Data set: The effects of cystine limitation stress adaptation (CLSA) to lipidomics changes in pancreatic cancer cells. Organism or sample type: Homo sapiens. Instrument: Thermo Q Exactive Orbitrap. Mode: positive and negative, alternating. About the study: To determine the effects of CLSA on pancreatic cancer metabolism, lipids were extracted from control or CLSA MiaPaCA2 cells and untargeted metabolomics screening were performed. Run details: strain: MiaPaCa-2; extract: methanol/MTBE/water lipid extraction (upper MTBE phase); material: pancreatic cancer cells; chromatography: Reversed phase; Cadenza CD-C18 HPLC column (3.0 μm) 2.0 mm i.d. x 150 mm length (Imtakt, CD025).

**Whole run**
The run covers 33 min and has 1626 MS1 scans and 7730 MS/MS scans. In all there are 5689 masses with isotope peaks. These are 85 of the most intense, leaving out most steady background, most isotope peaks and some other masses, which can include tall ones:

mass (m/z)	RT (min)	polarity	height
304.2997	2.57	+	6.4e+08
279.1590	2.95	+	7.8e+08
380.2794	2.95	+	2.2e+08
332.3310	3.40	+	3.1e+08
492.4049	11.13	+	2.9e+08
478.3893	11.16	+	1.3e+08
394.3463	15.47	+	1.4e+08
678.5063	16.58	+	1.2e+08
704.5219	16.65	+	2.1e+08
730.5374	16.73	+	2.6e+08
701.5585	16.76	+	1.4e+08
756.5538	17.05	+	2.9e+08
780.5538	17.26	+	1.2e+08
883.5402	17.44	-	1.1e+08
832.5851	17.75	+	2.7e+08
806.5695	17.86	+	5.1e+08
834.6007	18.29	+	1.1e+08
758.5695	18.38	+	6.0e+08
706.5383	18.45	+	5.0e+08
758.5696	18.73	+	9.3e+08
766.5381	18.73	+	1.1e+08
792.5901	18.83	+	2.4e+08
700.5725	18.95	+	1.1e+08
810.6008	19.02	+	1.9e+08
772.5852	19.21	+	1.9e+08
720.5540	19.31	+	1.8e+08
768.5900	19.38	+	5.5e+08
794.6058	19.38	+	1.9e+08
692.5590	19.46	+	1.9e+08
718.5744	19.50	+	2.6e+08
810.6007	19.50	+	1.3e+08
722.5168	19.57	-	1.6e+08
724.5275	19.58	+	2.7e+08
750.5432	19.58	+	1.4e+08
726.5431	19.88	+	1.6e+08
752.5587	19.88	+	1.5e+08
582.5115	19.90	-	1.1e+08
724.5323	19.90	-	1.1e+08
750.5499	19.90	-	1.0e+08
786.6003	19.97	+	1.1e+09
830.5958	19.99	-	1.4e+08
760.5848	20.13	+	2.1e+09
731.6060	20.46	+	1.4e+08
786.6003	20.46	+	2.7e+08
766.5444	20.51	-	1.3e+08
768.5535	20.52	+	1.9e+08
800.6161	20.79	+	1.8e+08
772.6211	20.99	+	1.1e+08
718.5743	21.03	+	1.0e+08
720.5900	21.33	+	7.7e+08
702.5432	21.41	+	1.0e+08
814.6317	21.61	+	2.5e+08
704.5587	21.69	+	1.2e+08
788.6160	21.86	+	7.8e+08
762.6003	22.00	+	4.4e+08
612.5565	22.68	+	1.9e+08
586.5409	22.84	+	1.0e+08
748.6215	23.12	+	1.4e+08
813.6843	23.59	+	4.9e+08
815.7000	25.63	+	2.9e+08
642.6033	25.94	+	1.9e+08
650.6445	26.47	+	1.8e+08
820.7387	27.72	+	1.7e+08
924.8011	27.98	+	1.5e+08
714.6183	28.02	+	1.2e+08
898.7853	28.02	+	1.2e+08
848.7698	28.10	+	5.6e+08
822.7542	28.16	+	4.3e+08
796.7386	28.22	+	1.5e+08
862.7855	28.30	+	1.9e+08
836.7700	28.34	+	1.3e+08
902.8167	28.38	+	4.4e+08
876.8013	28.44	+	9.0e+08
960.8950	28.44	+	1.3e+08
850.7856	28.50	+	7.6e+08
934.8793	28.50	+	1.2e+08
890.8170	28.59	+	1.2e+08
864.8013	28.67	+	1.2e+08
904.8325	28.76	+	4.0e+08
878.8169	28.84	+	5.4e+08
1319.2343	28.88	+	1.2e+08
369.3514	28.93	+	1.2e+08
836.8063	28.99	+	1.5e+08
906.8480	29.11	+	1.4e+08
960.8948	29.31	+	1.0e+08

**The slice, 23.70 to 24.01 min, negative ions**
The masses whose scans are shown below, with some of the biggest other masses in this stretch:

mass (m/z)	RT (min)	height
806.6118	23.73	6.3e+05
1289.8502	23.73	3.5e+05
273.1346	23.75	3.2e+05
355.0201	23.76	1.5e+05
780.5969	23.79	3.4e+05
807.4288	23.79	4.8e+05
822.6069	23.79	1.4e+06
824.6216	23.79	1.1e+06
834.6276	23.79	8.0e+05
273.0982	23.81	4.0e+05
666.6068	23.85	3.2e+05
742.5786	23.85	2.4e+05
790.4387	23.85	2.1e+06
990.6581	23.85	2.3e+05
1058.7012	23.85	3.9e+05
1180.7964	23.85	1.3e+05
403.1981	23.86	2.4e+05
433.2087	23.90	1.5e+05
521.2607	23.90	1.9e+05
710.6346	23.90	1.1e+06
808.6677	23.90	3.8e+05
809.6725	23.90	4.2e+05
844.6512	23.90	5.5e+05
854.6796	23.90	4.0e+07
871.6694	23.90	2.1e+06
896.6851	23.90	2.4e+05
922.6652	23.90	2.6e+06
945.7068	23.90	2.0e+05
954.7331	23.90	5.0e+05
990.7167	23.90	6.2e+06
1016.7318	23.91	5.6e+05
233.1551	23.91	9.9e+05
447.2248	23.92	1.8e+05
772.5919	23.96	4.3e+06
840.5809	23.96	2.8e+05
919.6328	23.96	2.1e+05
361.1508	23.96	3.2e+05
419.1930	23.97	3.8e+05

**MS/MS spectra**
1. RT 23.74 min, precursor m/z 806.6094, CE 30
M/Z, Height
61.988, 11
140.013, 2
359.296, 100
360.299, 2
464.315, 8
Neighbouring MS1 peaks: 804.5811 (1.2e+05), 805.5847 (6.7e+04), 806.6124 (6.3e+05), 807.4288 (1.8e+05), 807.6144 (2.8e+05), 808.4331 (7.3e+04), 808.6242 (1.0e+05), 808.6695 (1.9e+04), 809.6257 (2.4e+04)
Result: Composition C47H85NO7P-; not identified further. Estimated probability 0.96. Class: Glycerophospholipids.
Peaks:
359.296: C24H39O2-
464.315: C23H47NO6P-

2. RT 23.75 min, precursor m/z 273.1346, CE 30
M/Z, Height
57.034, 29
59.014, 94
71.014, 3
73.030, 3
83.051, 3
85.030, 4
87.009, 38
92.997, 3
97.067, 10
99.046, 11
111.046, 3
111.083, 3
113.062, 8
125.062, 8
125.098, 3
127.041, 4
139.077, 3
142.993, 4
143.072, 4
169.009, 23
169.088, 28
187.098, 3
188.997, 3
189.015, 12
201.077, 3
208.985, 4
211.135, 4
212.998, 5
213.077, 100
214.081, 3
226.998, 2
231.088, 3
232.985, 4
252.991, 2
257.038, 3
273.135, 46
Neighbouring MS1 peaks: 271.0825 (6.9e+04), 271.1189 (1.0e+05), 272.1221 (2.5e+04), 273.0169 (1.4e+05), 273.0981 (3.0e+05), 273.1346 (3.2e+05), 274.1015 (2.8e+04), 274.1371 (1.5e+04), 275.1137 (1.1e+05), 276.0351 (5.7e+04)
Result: Composition C13H21O6-; not identified further. Estimated probability 1.00.
Peaks:
57.034: C3H5O-
59.014: C2H3O2-
85.030: C4H5O2-
87.009: C3H3O3-
97.067: C6H9O-
99.046: C5H7O2-
113.062: C6H9O2-
125.062: C7H9O2-
127.041: C6H7O3-
169.088: C9H13O3-
213.077: C10H13O5-
273.135: C13H21O6- precursor

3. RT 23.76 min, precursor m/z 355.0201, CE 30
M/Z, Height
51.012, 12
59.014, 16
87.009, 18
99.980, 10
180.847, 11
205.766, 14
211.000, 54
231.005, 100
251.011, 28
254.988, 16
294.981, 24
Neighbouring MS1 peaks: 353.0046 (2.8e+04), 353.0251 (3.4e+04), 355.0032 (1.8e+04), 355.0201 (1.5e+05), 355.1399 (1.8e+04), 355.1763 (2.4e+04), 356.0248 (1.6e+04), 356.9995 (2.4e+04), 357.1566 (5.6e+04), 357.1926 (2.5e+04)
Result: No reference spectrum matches. Formula: undetermined. Small ions: 87.009 C3H3O3-, 59.014 C2H3O2-.

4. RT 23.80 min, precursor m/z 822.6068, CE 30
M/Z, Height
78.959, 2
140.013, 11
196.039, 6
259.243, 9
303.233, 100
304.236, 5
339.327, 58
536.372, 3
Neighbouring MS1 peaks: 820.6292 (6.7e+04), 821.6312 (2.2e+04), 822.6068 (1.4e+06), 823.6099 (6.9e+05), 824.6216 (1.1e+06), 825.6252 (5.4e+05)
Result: Likely formula C47H86NO8P ([M-H]-, ion C47H85NO8P-). Estimated probability 0.99. Class: Glycerophospholipids.
Peaks:
140.013: C2H7NO4P-
196.039: C5H11NO5P-
259.243: C19H31-
303.233: C20H31O2-
339.327: C22H43O2-

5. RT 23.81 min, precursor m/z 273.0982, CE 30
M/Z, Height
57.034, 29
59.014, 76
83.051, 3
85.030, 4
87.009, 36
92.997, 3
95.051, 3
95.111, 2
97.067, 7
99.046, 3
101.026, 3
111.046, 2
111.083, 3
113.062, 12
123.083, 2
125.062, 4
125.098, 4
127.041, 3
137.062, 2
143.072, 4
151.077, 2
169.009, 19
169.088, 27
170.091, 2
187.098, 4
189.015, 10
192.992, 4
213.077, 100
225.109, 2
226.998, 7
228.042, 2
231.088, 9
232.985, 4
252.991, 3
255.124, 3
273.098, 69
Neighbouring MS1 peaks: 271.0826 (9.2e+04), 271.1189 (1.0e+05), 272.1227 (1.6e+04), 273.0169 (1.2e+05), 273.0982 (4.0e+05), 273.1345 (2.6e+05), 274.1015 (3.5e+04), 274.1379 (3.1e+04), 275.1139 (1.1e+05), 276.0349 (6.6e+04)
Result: Composition C12H17O7-; not identified further. Estimated probability 0.99.
Peaks:
57.034: C3H5O-
59.014: C2H3O2-
87.009: C3H3O3-
113.062: C6H9O2-
125.062: C7H9O2-
125.098: C8H13O-
143.072: C7H11O3-
169.088: C9H13O3-
213.077: C10H13O5-
231.088: C10H15O6-
273.098: C12H17O7- precursor

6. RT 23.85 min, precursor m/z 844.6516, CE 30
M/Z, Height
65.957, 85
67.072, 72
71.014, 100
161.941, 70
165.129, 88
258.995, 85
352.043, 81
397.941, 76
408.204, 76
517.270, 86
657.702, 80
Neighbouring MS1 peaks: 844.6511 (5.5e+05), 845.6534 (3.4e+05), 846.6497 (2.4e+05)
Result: Tentatively the lipid HexCer 39:1;O3 (C45H87NO9, [M+CH3COO]-). Much of the strong signal is not assigned to this ion.

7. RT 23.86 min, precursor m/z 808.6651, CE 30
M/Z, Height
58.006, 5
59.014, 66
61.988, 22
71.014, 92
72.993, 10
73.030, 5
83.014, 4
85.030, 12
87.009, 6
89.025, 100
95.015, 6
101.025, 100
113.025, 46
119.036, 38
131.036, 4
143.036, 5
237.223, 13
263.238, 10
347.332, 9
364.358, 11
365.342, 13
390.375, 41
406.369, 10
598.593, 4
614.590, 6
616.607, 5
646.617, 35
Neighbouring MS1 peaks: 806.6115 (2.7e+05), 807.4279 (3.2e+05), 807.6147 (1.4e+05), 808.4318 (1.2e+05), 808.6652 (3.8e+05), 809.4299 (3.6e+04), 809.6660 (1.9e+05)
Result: Composition C48H90NO8-; not identified further. Estimated probability 0.94.
Peaks:
59.014: C2H3O2-
71.014: C3H3O2-
72.993: C2HO3-
73.030: C3H5O2-
83.014: C4H3O2-
85.030: C4H5O2-
87.009: C3H3O3-
89.025: C3H5O3-
95.015: C5H3O2-
101.025: C4H5O3-
113.025: C5H5O3-
119.036: C4H7O4-
131.036: C5H7O4-
143.036: C6H7O4-
237.223: C16H29O-
263.238: C18H31O-
347.332: C24H43O-
364.358: C24H46NO-
365.342: C24H45O2-
390.375: C26H48NO-
406.369: C26H48NO2-
598.593: C41H76NO-
614.590: C41H76NO2-
616.607: C41H78NO2-
646.617: C42H80NO3-

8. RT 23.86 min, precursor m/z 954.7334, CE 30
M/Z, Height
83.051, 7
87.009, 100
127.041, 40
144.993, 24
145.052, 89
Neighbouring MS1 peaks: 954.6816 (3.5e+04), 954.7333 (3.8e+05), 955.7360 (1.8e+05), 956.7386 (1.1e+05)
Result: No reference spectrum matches. Formula: undetermined. Small ions: 87.009 C3H3O3-, 83.051 C5H7O-.

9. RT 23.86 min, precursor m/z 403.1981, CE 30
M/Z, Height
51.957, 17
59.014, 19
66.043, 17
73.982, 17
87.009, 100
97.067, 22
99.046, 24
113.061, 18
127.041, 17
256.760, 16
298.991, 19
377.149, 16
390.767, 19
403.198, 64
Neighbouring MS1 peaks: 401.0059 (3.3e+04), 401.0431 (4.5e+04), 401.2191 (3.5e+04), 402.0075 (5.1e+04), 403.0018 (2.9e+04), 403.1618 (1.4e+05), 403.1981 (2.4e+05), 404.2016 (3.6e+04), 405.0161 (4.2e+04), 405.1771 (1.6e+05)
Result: Best ion formula, uncertain: C19H31O9-. This spectrum alone may not be enough to confirm it. Estimated probability 0.77.
Peaks:
59.014: C2H3O2-
87.009: C3H3O3-
97.067: C6H9O-
99.046: C5H7O2-
113.061: C6H9O2-
403.198: C19H31O9- precursor

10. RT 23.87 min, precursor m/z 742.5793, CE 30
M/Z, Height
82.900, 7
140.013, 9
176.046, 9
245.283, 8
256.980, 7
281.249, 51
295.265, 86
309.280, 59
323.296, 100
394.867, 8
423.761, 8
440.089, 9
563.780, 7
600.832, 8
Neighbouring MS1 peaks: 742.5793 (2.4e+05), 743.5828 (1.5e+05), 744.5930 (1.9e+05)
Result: Likely formula C42H82NO7P ([M-H]-, ion C42H81NO7P-). Estimated probability 0.94. Class: Glycerophospholipids.
Peaks:
281.249: C18H33O2-
295.265: C19H35O2-
309.280: C20H37O2-
323.296: C21H39O2-

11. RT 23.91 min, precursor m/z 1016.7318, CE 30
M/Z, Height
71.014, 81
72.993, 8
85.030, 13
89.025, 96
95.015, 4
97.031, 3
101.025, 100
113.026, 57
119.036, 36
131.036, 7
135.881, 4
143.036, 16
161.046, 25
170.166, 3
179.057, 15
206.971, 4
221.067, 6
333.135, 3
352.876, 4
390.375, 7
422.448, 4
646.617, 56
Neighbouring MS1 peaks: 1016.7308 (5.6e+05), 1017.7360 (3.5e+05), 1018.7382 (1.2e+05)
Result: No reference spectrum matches. Formula: undetermined. Small ions: 89.025 C3H5O3-, 85.030 C4H5O2-, 72.993 C2HO3-, 71.014 C3H3O2-. Often a marker: 89.025 (lactate); isomers are possible.

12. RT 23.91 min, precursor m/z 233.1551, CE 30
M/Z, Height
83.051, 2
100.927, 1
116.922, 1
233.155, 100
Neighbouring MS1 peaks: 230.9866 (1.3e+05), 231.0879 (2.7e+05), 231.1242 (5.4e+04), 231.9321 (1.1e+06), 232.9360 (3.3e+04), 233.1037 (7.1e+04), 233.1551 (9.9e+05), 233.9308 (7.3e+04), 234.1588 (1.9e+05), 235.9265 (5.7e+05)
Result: Composition C15H21O2-; not identified further. Estimated probability 0.93.
Peaks:
83.051: C5H7O-
233.155: C15H21O2- precursor

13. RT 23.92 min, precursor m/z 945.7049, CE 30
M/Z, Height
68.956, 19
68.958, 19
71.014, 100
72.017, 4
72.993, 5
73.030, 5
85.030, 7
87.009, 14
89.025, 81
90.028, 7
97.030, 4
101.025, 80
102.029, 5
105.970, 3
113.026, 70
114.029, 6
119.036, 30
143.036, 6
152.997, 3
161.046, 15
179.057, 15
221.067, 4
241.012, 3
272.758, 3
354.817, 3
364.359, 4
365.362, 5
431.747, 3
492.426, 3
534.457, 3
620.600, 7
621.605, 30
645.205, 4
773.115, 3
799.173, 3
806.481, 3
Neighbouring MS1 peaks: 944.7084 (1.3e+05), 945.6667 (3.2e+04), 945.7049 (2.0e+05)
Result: Likely the lipid Hex2Cer 40:1;O2 (C52H99NO13, [M-H]-). What was isolated is the M+1 isotope of that ion. Estimated probability 0.71.

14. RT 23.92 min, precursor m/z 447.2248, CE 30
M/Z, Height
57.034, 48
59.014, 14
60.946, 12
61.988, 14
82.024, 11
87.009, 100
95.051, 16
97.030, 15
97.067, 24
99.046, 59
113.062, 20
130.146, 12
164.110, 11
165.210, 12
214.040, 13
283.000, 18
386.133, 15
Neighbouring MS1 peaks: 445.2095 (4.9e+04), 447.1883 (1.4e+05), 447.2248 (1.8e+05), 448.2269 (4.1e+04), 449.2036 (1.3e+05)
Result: Best ion formula, uncertain: C21H35O10-. This scan alone may not settle the call. Estimated probability 0.73.
Peaks:
57.034: C3H5O-
59.014: C2H3O2-
87.009: C3H3O3-
95.051: C6H7O-
97.030: C5H5O2-
97.067: C6H9O-
99.046: C5H7O2-

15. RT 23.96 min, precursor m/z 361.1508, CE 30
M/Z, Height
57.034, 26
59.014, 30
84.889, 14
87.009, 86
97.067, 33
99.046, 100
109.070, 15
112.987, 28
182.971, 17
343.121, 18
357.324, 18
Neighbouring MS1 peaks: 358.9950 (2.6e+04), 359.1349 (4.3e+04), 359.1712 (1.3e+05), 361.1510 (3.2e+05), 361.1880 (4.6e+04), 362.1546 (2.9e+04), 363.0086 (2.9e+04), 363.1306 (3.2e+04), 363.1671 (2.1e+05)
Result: Best ion formula, uncertain: C16H25O9-.

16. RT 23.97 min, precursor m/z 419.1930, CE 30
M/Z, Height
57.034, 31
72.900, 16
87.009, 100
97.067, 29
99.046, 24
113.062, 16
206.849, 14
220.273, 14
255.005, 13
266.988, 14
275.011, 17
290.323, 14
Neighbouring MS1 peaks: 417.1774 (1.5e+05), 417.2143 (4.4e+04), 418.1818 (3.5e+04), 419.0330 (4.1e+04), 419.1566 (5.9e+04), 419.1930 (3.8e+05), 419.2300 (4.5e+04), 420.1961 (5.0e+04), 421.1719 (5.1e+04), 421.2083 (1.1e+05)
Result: Best ion formula, uncertain: C19H31O10-. Estimated probability 0.65.
Peaks:
57.034: C3H5O-
87.009: C3H3O3-
97.067: C6H9O-
113.062: C6H9O2-

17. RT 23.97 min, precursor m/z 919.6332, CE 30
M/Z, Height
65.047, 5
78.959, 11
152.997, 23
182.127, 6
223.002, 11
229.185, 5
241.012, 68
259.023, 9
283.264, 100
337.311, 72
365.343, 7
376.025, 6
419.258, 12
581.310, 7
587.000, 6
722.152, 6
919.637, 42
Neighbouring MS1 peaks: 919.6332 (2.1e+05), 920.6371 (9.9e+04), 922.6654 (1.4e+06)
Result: The fragments point to phosphatidylinositol: PI 18:0_22:1, C49H93O13P, [M-H]-.
Peaks:
78.959: O3P-
152.997: C3H6O5P-
223.002: C6H8O7P-
241.012: C6H10O8P-
259.023: C6H12O9P-
283.264: C18H35O2-
337.311: C22H41O2-
365.343: C24H45O2-
581.310: C27H50O11P-
919.637: C49H92O13P- precursor

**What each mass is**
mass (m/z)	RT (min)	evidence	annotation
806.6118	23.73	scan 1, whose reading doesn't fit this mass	not assigned
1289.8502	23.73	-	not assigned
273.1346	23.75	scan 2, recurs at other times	C13H21O6- (perhaps background, or a peak's tail)
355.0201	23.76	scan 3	not assigned
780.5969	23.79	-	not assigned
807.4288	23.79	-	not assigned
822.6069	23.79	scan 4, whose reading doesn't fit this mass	not assigned
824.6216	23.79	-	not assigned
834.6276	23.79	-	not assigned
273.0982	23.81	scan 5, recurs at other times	C12H17O7- (perhaps background, or a peak's tail)
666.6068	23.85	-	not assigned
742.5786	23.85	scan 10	probably C42H82NO7P [M-H]-
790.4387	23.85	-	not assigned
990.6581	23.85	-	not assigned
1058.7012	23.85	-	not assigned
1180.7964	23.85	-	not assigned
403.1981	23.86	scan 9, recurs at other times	tentatively C19H31O9- (perhaps background, or a peak's tail)
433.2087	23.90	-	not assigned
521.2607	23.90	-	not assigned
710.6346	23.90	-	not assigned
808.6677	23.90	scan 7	C48H90NO8-
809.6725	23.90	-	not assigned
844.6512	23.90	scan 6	tentatively HexCer 39:1;O3, C45H87NO9 [M+CH3COO]- (the spectrum may be mixed)
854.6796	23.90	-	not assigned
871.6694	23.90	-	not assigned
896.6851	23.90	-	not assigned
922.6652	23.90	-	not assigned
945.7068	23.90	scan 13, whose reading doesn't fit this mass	not assigned
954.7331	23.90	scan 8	not assigned
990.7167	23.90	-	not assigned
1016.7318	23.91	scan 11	not assigned
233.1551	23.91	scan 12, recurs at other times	C15H21O2- (perhaps background, or a peak's tail)
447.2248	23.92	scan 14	tentatively C21H35O10-
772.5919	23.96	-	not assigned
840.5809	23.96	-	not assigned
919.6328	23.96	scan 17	PI 18:0_22:1, C49H93O13P [M-H]-
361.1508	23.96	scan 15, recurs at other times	tentatively C16H25O9- (perhaps background, or a peak's tail)
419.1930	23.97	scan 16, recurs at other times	tentatively C19H31O10- (perhaps background, or a peak's tail)